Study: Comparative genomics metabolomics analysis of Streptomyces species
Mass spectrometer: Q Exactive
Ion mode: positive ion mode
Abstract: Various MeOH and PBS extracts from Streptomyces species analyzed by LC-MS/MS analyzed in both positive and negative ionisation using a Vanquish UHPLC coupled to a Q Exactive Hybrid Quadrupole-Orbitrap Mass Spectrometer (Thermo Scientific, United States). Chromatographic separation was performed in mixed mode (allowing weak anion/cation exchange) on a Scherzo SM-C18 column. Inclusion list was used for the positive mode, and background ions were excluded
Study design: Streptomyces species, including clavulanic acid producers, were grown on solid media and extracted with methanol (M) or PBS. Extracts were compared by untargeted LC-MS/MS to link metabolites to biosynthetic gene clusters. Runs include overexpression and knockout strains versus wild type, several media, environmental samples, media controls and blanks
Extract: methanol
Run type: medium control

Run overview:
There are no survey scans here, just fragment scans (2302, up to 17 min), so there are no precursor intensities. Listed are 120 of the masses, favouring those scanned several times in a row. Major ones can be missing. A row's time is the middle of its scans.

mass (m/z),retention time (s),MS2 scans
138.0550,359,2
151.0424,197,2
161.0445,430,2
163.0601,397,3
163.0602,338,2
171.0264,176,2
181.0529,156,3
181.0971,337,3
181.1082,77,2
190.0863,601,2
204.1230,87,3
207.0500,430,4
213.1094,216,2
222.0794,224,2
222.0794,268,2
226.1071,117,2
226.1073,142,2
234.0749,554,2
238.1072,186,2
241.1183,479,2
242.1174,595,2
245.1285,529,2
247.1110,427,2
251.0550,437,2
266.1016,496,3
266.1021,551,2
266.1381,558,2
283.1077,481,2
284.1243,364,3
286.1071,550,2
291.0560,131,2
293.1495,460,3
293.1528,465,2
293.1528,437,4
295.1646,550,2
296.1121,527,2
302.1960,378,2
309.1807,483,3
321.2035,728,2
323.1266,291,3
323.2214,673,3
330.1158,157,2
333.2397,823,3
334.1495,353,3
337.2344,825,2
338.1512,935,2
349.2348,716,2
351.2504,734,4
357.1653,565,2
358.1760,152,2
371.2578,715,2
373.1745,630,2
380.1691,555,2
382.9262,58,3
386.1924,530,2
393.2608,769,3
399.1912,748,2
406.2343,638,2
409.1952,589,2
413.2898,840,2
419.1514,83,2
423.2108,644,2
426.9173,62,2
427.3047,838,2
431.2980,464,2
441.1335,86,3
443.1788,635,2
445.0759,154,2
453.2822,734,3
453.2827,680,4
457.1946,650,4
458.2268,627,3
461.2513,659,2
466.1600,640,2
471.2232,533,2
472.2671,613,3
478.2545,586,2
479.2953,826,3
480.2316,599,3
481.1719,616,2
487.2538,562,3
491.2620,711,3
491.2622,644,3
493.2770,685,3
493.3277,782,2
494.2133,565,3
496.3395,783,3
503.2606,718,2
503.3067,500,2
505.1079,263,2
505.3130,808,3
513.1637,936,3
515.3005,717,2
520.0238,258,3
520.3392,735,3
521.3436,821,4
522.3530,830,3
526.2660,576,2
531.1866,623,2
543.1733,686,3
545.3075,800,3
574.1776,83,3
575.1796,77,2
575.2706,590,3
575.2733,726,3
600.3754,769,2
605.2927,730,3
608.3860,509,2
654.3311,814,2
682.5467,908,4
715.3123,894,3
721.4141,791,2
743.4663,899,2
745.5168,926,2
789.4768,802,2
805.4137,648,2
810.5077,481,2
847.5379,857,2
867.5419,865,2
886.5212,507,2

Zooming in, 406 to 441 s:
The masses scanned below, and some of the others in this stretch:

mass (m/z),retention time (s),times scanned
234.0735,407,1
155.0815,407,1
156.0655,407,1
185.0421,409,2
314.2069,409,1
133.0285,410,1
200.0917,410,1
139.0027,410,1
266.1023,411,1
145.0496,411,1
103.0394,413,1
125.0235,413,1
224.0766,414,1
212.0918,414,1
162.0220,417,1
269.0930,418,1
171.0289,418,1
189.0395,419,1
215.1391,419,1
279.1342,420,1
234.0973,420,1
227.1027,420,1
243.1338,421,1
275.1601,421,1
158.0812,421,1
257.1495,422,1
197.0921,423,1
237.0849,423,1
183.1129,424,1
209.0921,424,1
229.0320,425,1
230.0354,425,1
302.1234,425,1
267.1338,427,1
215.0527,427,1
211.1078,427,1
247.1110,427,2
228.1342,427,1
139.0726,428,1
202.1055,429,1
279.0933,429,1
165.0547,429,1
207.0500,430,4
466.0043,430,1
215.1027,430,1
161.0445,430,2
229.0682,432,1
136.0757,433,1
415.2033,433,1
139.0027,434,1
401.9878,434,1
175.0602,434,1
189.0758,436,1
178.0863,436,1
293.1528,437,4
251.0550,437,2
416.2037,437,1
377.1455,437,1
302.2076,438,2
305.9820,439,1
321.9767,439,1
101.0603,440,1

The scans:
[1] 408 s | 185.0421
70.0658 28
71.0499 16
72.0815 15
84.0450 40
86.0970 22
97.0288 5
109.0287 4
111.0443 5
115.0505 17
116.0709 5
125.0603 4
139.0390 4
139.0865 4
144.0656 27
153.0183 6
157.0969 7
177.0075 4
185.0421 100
Small ions: 115.0505 C4H7N2O2+. Formula: undetermined. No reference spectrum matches.

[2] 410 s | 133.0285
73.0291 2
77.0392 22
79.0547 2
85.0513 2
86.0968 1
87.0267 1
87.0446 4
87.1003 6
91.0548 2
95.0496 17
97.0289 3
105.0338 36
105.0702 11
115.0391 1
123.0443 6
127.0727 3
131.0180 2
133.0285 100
Composition C8H5O2+; not identified further. May be an in-source fragment. Confidence 0.97.
Peak assignments:
  77.0392: C6H5+ (loss of C2O2)
  105.0338: C7H5O+ (loss of CO)
  133.0285: C8H5O2+ precursor

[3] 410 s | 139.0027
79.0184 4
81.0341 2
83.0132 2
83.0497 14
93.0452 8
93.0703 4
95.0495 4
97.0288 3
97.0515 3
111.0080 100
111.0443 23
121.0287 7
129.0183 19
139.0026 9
Composition C6H3O4+; not identified further. Confidence 0.98.
Peak assignments:
  111.0080: C5H3O3+ (loss of CO)
  139.0026: C6H3O4+ precursor

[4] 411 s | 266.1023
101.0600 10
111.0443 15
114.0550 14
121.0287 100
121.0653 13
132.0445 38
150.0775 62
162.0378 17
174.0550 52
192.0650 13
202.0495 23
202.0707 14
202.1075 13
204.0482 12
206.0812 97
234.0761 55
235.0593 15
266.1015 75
Composition C13H16NO5+; not identified further. Confidence 0.99.
Peak assignments:
  101.0600: C5H9O2+
  111.0443: C6H7O2+
  114.0550: C5H8NO2+
  121.0287: C7H5O2+
  121.0653: C8H9O+
  132.0445: C8H6NO+
  174.0550: C10H8NO2+ (loss of C3H8O3)
  192.0650: C10H10NO3+ (loss of C3H6O2)
  202.0495: C11H8NO3+
  202.0707: C8H12NO5+ (loss of C5H4)
  206.0812: C11H12NO3+ (loss of C2H4O2)
  234.0761: C12H12NO4+ (loss of CH4O)
  266.1015: C13H16NO5+ precursor

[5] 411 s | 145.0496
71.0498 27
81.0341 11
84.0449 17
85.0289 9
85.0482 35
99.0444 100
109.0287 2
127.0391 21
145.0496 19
Composition C6H9O4+; not identified further. Confidence 1.00.
Peak assignments:
  71.0498: C4H7O+ (loss of C2H2O3)
  81.0341: C5H5O+ (loss of CH2O2 + H2O)
  85.0289: C4H5O2+ (loss of C2H4O2)
  99.0444: C5H7O2+ (loss of CH2O2)
  127.0391: C6H7O3+ (loss of H2O)
  145.0496: C6H9O4+ precursor

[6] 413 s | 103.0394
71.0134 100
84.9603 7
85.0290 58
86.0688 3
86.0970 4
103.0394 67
Ion C4H7O3+, likely [M+H]+ of C4H6O3; structure open. Confidence 0.90.
Possible structures for C4H6O3 [M+H]+ (probability):
  Methyl 3-oxopropanoate, COC(=O)CC=O, p=0.10
  Acetoacetic acid, CC(=O)CC(=O)O, p=0.03
  other, p=0.87
Peak assignments:
  71.0134: C3H3O2+ (loss of CH4O)
  85.0290: C4H5O2+ (loss of H2O)
  103.0394: C4H7O3+ precursor

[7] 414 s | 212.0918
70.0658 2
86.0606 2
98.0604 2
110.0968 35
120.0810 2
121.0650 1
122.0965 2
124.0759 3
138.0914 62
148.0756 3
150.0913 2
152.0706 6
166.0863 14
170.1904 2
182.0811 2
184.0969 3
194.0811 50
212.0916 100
Ion C10H14NO4+, likely [M+H]+ of C10H13NO4; structure open. Confidence 0.87.
Peak assignments:
  110.0968: C7H12N+
  124.0759: C7H10NO+ (loss of C3H4O3)
  138.0914: C8H12NO+ (loss of C2H2O3)
  148.0756: C9H10NO+ (loss of CH2O2 + H2O)
  152.0706: C8H10NO2+ (loss of C2H4O2)
  166.0863: C9H12NO2+ (loss of CH2O2)
  184.0969: C9H14NO3+ (loss of CO)
  194.0811: C10H12NO3+ (loss of H2O)
  212.0916: C10H14NO4+ precursor

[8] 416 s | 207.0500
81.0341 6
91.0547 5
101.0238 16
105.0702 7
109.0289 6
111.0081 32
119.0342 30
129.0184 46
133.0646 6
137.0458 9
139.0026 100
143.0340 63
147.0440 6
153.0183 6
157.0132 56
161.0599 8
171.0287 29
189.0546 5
Composition C7H11O7+; not identified further. Confidence 1.00. Class: Carboxylic acids and derivatives.
Peak assignments:
  81.0341: C5H5O+
  101.0238: C4H5O3+
  109.0289: C6H5O2+
  111.0081: C5H3O3+
  119.0342: C4H7O4+ (loss of C3H4O3)
  129.0184: C5H5O4+ (loss of C2H6O3)
  143.0340: C6H7O4+ (loss of CH2O2 + H2O)
  153.0183: C7H5O4+ (loss of 3 H2O)
  157.0132: C6H5O5+
  171.0287: C7H7O5+ (loss of 2 H2O)

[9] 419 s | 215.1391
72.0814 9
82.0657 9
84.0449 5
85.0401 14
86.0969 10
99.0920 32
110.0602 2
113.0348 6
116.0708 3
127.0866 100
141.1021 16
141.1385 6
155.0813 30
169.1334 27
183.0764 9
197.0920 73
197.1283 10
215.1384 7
Ion C10H19N2O3+, likely [M+H]+ of C10H18N2O3; structure open. Confidence 0.95.
Peak assignments:
  72.0814: C4H10N+
  82.0657: C5H8N+
  84.0449: C4H6NO+
  85.0401: C3H5N2O+
  86.0969: C5H12N+
  99.0920: C5H11N2+
  113.0348: C4H5N2O2+
  127.0866: C6H11N2O+ (loss of C4H8O2)
  141.1021: C7H13N2O+ (loss of C3H6O2)
  141.1385: C8H17N2+ (loss of C2H2O3)
  155.0813: C7H11N2O2+ (loss of C3H8O)
  169.1334: C9H17N2O+ (loss of CH2O2)
  197.1283: C10H17N2O2+ (loss of H2O)
  215.1384: C10H19N2O3+ precursor

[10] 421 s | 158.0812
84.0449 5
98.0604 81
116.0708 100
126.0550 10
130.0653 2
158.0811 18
Composition C7H12NO3+; not identified further. Confidence 1.00.
Peak assignments:
  84.0449: C4H6NO+ (loss of C3H6O2)
  98.0604: C5H8NO+ (loss of C2H4O2)
  116.0708: C5H10NO2+ (loss of C2H2O)
  126.0550: C6H8NO2+ (loss of CH4O)
  158.0811: C7H12NO3+ precursor

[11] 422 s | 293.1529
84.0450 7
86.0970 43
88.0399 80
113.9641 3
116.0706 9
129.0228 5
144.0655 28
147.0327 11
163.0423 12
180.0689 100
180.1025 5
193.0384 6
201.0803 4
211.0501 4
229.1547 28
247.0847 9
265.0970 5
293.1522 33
Ion C12H25N2O4S+, likely [M+H]+ of C12H24N2O4S; structure open. Confidence 0.89. Class: Carboxylic acids and derivatives.
Peak assignments:
  84.0450: C4H6NO+
  86.0970: C5H12N+
  88.0399: C3H6NO2+
  116.0706: C5H10NO2+
  144.0655: C6H10NO3+
  163.0423: C6H11O3S+
  180.0689: C6H14NO3S+
  180.1025: C10H14NO2+
  229.1547: C11H21N2O3+ (loss of CH4OS)
  293.1522: C12H25N2O4S+ precursor

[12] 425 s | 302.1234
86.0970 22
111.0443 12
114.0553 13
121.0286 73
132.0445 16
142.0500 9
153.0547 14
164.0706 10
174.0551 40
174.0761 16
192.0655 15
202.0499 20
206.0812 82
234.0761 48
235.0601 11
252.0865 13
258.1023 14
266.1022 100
Composition C13H20NO7+; not identified further. Confidence 0.98.
Peak assignments:
  86.0970: C5H12N+
  111.0443: C6H7O2+
  114.0553: C5H8NO2+
  121.0286: C7H5O2+
  132.0445: C8H6NO+
  142.0500: C6H8NO3+
  153.0547: C8H9O3+
  164.0706: C9H10NO2+
  174.0551: C10H8NO2+
  174.0761: C7H12NO4+
  192.0655: C10H10NO3+
  202.0499: C11H8NO3+
  206.0812: C11H12NO3+
  234.0761: C12H12NO4+
  235.0601: C12H11O5+
  252.0865: C12H14NO5+
  266.1022: C13H16NO5+ (loss of 2 H2O)

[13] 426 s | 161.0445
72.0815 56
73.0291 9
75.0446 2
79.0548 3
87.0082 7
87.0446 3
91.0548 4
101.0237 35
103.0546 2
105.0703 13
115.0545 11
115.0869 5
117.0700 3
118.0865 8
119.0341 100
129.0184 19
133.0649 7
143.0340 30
Ion C6H9O5+, likely [M+H]+ of C6H8O5; structure open. Confidence 0.89.
Peak assignments:
  73.0291: C3H5O2+ (loss of C3H4O3)
  87.0082: C3H3O3+ (loss of C3H6O2)
  101.0237: C4H5O3+ (loss of C2H4O2)
  119.0341: C4H7O4+ (loss of C2H2O)
  129.0184: C5H5O4+ (loss of CH4O)
  143.0340: C6H7O4+ (loss of H2O)

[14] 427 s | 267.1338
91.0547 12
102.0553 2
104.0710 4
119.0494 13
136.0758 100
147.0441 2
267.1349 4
Ion C13H19N2O4+, likely [M+H]+ of C13H18N2O4; structure open. Confidence 0.98. Class: Carboxylic acids and derivatives.
Possible structures for C13H18N2O4 [M+H]+ (probability):
  CCOC(=O)CNC(=O)C(N)Cc1ccc(O)cc1, p=0.17
  other, p=0.83
Peak assignments:
  91.0547: C7H7+
  119.0494: C8H7O+
  136.0758: C8H10NO+
  267.1349: C13H19N2O4+ precursor

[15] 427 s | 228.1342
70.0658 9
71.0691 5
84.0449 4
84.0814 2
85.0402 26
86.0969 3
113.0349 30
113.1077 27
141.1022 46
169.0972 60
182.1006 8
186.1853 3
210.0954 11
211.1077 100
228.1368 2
Ion C10H18N3O3+, likely [M+H]+ of C10H17N3O3; structure open. Confidence 0.89.
Possible structures for C10H17N3O3 [M+H]+ (probability):
  Cordycedipeptide A, CCC(C)C1NC(=O)C(CC(N)=O)NC1=O, p=0.39
  CC(C)CC1NC(=O)C(CC(N)=O)NC1=O, p=0.20
  other, p=0.41
Peak assignments:
  70.0658: C4H8N+
  84.0449: C4H6NO+
  85.0402: C3H5N2O+
  113.0349: C4H5N2O2+
  113.1077: C6H13N2+
  141.1022: C7H13N2O+ (loss of C3H5NO2)
  169.0972: C8H13N2O2+ (loss of C2H5NO)
  211.1077: C10H15N2O3+ (loss of NH3)
  228.1368: C10H18N3O3+ precursor

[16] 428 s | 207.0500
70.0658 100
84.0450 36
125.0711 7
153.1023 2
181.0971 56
Small ions: 84.0450 C4H6NO+. Commonly read as 84.0450 (glutamate or glutamine fragment), though other structures fit. Formula: undetermined. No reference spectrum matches.

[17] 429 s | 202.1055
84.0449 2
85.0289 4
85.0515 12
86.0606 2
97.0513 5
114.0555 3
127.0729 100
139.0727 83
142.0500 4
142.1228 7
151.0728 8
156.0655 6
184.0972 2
Losses from the precursor: C2H5NO2 to 127.0729. Small ions: 156.0655 C7H10NO3+. Formula: undetermined. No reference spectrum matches.

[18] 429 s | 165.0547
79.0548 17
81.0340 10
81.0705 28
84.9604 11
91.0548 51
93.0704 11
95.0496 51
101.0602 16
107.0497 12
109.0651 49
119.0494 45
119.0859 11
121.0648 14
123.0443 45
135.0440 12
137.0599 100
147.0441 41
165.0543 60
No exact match. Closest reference: Hydroxyphenyllactic acid, O=C(O)C(O)Cc1ccc(O)cc1 ([M+H]+ 183.0652), shifted by -18.0106 (-H2O). Ion formula C9H9O3+. The link is tentative.
Peak assignments:
  79.0548: C6H7+ (loss of C3H2O3)
  81.0705: C6H9+ (loss of C3O3)
  91.0548: C7H7+ (loss of C2H2O3)
  93.0704: C7H9+ (loss of C2O3)
  95.0496: C6H7O+ (loss of C3H2O2)
  107.0497: C7H7O+ (loss of C2H2O2)
  109.0651: C7H9O+ (loss of C2O2)
  119.0494: C8H7O+ (loss of CH2O2)
  123.0443: C7H7O2+ (loss of C2H2O)
  137.0599: C8H9O2+ (loss of CO)
  147.0441: C9H7O2+ (loss of H2O)
  165.0543: C9H9O3+ precursor

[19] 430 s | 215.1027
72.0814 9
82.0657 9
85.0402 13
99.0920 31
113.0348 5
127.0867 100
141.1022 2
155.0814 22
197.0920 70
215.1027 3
Ion C9H15N2O4+, likely [M+H]+ of C9H14N2O4; structure open. Confidence 0.99. Class: Carboxylic acids and derivatives.
Possible structures for C9H14N2O4 [M+H]+ (probability):
  Cairomycin A, CC(C)C1NC(=O)C(CC(=O)O)NC1=O, p=0.10
  other, p=0.90
Peak assignments:
  72.0814: C4H10N+
  82.0657: C5H8N+
  85.0402: C3H5N2O+
  99.0920: C5H11N2+
  113.0348: C4H5N2O2+
  127.0867: C6H11N2O+ (loss of C3H4O3)
  155.0814: C7H11N2O2+ (loss of C2H4O2)
  197.0920: C9H13N2O3+ (loss of H2O)
  215.1027: C9H15N2O4+ precursor

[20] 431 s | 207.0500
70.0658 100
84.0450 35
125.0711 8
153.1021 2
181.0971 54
Small ions: 84.0450 C4H6NO+. Commonly read as 84.0450 (glutamate or glutamine fragment), though other structures fit. Formula: undetermined. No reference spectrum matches.

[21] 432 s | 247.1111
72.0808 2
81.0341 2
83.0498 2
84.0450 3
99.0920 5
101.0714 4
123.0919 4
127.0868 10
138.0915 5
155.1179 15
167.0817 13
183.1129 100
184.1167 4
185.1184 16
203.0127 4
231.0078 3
Ion C10H19N2O3S+, likely [M+H]+ of C10H18N2O3S; structure open. Confidence 0.96. Class: Carboxylic acids and derivatives.
Peak assignments:
  99.0920: C5H11N2+
  127.0868: C6H11N2O+
  138.0915: C8H12NO+
  155.1179: C8H15N2O+ (loss of C2H4O2S)
  167.0817: C8H11N2O2+
  183.1129: C9H15N2O2+ (loss of CH4OS)

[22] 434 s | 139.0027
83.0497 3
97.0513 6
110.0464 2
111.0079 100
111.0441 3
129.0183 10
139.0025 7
Composition C6H3O4+; not identified further. Confidence 0.93.
Possible structures (probability):
  Aconitic acid, O=C(O)C=C(CC(=O)O)C(=O)O as [M+H-2H2O]+, p=0.11
  2-hydroxy-6-oxopyran-4-carboxylic acid, O=C(O)c1cc(O)oc(=O)c1 as [M+H-H2O]+, p=0.10
  2,5-Furandicarboxylic acid, O=C(O)c1ccc(C(=O)O)o1 as [M+H-H2O]+, p=0.06
  2-(2,5-dioxofuran-3-yl)acetic acid, O=C(O)CC1=CC(=O)OC1=O as [M+H-H2O]+, p=0.04
  other, p=0.69
Peak assignments:
  111.0079: C5H3O3+ (loss of CO)
  139.0025: C6H3O4+ precursor

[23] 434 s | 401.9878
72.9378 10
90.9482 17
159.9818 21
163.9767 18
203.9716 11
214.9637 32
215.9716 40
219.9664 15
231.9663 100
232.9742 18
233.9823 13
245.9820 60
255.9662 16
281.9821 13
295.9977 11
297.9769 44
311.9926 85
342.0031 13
Reads as inorganic or metal-containing ion. Confidence 0.65.

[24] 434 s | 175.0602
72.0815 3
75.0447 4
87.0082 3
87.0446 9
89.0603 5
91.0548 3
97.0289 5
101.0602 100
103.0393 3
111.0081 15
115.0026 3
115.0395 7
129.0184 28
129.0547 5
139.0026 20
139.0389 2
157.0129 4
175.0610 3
Composition C7H11O5+; not identified further. Confidence 1.00.
Peak assignments:
  87.0446: C4H7O2+ (loss of C3H4O3)
  89.0603: C4H9O2+ (loss of C3H2O3)
  97.0289: C5H5O2+ (loss of C2H6O3)
  101.0602: C5H9O2+ (loss of C2H2O3)
  111.0081: C5H3O3+
  115.0395: C5H7O3+ (loss of C2H4O2)
  129.0184: C5H5O4+ (loss of C2H6O)
  129.0547: C6H9O3+ (loss of CH2O2)
  175.0610: C7H11O5+ precursor

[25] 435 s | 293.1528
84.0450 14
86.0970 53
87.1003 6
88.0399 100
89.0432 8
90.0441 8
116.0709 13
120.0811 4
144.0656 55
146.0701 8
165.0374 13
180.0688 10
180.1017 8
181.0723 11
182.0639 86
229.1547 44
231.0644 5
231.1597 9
Ion C12H25N2O4S+, likely [M+H]+ of C12H24N2O4S; structure open. Confidence 0.95. Class: Carboxylic acids and derivatives.
Peak assignments:
  84.0450: C4H6NO+
  86.0970: C5H12N+
  88.0399: C3H6NO2+
  116.0709: C5H10NO2+
  120.0811: C8H10N+
  144.0656: C6H10NO3+
  165.0374: C9H9OS+
  180.0688: C6H14NO3S+
  180.1017: C10H14NO2+
  182.0639: C9H12NOS+
  229.1547: C11H21N2O3+ (loss of CH4OS)

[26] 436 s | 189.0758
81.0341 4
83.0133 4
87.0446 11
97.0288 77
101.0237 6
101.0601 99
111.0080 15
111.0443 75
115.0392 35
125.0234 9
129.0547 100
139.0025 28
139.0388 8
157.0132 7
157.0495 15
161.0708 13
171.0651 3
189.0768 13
Composition C8H13O5+; not identified further. Confidence 1.00.
Peak assignments:
  83.0133: C4H3O2+
  87.0446: C4H7O2+
  97.0288: C5H5O2+ (loss of C3H8O3)
  101.0237: C4H5O3+ (loss of C4H8O2)
  101.0601: C5H9O2+ (loss of C3H4O3)
  111.0080: C5H3O3+
  111.0443: C6H7O2+ (loss of C2H6O3)
  115.0392: C5H7O3+ (loss of C3H6O2)
  125.0234: C6H5O3+
  129.0547: C6H9O3+ (loss of C2H4O2)
  139.0388: C7H7O3+
  157.0495: C7H9O4+ (loss of CH4O)
  189.0768: C8H13O5+ precursor

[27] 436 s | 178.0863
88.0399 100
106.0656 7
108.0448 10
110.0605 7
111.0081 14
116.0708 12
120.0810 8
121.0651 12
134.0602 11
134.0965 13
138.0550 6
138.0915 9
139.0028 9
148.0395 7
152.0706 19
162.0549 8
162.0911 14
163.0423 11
Composition C10H12NO2+; not identified further. Confidence 0.99.
Peak assignments:
  88.0399: C3H6NO2+ (loss of C7H6)
  106.0656: C7H8N+ (loss of C3H4O2)
  108.0448: C6H6NO+ (loss of C4H6O)
  110.0605: C6H8NO+ (loss of C4H4O)
  120.0810: C8H10N+ (loss of C2H2O2)
  121.0651: C8H9O+ (loss of C2H3NO)
  134.0602: C8H8NO+ (loss of C2H4O)
  134.0965: C9H12N+ (loss of CO2)
  138.0550: C7H8NO2+ (loss of C3H4)
  148.0395: C8H6NO2+ (loss of C2H6)
  152.0706: C8H10NO2+ (loss of C2H2)
  162.0549: C9H8NO2+ (loss of CH4)

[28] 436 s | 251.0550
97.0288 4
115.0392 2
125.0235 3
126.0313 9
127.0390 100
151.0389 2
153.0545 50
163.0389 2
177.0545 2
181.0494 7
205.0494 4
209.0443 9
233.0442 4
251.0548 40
Ion C12H11O6+, likely [M+H]+ of C12H10O6; structure open. Confidence 0.96.
Possible structures for C12H10O6 [M+H]+ (probability):
  Diphlorethol, Oc1cc(O)cc(Oc2c(O)cc(O)cc2O)c1, p=0.17
  O=c1ccoc(CCc2occc(=O)c2O)c1O (in silico), p=0.04
  other, p=0.79
Peak assignments:
  97.0288: C5H5O2+
  127.0390: C6H7O3+
  153.0545: C8H9O3+ (loss of C4H2O3)
  181.0494: C9H9O4+ (loss of C3H2O2)
  209.0443: C10H9O5+ (loss of C2H2O)
  233.0442: C12H9O5+ (loss of H2O)
  251.0548: C12H11O6+ precursor

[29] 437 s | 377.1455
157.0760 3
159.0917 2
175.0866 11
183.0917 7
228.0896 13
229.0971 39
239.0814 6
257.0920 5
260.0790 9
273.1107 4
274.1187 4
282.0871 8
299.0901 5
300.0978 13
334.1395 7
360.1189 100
Composition C17H21N4O6+; not identified further. Confidence 1.00. Class: Indoles and derivatives.
Peak assignments:
  175.0866: C10H11N2O+
  183.0917: C12H11N2+
  228.0896: C13H12N2O2+•
  229.0971: C13H13N2O2+
  239.0814: C14H11N2O2+
  257.0920: C14H13N2O3+
  274.1187: C14H16N3O3+
  282.0871: C15H12N3O3+
  300.0978: C15H14N3O4+ (loss of C2H7NO2)
  334.1395: C16H20N3O5+ (loss of HNCO)
  360.1189: C17H18N3O6+ (loss of NH3)

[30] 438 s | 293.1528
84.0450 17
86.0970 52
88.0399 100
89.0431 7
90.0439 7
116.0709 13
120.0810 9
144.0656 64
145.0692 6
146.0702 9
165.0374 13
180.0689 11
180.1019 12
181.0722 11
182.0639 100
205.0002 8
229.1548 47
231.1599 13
Ion C12H25N2O4S+, likely [M+H]+ of C12H24N2O4S; structure open. Confidence 0.95.
Peak assignments:
  84.0450: C4H6NO+
  86.0970: C5H12N+
  88.0399: C3H6NO2+
  116.0709: C5H10NO2+
  120.0810: C8H10N+
  144.0656: C6H10NO3+
  165.0374: C9H9OS+
  180.0689: C6H14NO3S+
  180.1019: C10H14NO2+
  182.0639: C9H12NOS+
  229.1548: C11H21N2O3+ (loss of CH4OS)

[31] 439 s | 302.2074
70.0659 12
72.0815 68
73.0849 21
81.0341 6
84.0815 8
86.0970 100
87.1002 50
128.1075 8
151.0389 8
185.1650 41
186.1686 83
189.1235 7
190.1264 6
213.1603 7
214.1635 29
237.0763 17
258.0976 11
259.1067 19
Ion C14H28N3O4+, likely [M+H]+ of C14H27N3O4; structure open.

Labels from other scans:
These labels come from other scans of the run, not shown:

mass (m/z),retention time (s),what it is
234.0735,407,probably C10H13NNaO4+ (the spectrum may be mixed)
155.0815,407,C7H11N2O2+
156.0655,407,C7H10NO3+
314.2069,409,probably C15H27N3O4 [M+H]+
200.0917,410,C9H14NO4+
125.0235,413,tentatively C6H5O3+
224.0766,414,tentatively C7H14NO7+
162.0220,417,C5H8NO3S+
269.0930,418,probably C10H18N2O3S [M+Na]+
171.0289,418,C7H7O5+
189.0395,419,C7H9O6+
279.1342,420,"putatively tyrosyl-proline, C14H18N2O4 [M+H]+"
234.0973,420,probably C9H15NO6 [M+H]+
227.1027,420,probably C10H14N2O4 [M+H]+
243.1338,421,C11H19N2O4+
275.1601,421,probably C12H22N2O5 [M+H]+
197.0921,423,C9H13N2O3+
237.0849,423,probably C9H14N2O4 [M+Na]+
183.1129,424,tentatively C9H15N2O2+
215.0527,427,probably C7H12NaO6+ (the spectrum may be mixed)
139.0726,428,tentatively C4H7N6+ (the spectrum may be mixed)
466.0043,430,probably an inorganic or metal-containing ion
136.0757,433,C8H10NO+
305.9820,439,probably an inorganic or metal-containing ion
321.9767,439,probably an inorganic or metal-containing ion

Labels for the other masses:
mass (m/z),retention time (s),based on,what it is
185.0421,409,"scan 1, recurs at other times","unassigned (perhaps background, or a peak's tail)"
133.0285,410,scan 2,probably C8H5O2+
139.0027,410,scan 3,C6H3O4+
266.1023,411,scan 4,C13H16NO5+
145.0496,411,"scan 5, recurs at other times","C6H9O4+ (perhaps background, or a peak's tail)"
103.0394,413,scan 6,probably C4H6O3 [M+H]+
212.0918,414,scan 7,probably C10H13NO4 [M+H]+
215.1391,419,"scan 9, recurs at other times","probably C10H18N2O3 [M+H]+ (perhaps background, or a peak's tail)"
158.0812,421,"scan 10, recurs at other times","C7H12NO3+ (perhaps background, or a peak's tail)"
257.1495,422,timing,probably [M+H-H2O]+ of the molecule that gives 275.1601 (C12H22N2O5)
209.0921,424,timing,probably [M+H-H2O]+ of the molecule that gives 227.1027 (C10H14N2O4)
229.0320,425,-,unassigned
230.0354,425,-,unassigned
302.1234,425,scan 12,C13H20NO7+
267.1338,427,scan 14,probably C13H18N2O4 [M+H]+
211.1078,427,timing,probably [M+H-NH3]+ of the molecule that gives 228.1342 (C10H17N3O3)
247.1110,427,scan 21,probably C10H18N2O3S [M+H]+
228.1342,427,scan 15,probably C10H17N3O3 [M+H]+
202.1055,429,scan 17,unassigned
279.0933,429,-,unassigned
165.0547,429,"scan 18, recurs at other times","C9H9O3+ (perhaps background, or a peak's tail)"
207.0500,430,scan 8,C7H11O7+
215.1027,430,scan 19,probably C9H14N2O4 [M+H]+
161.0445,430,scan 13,probably C6H8O5 [M+H]+
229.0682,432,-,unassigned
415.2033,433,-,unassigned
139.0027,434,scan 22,C6H3O4+
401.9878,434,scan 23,probably an inorganic or metal-containing ion
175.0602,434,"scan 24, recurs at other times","C7H11O5+ (perhaps background, or a peak's tail)"
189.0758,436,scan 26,C8H13O5+
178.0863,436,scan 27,C10H12NO2+
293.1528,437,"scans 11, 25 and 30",probably C12H24N2O4S [M+H]+
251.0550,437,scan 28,probably C12H10O6 [M+H]+
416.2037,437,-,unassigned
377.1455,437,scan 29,C17H21N4O6+
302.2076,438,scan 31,probably C14H27N3O4 [M+H]+
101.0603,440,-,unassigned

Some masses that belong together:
- At 420 s, 2 masses probably come from one molecule, C10H14N2O4: 227.1027 [M+H]+ and 209.0921 [M+H-H2O]+.
- At 421 s, 2 masses probably come from one molecule, C12H22N2O5: 275.1601 [M+H]+ and 257.1495 [M+H-H2O]+.
- At 427 s, 2 masses probably come from one molecule, C10H17N3O3: 228.1342 [M+H]+ and 211.1078 [M+H-NH3]+.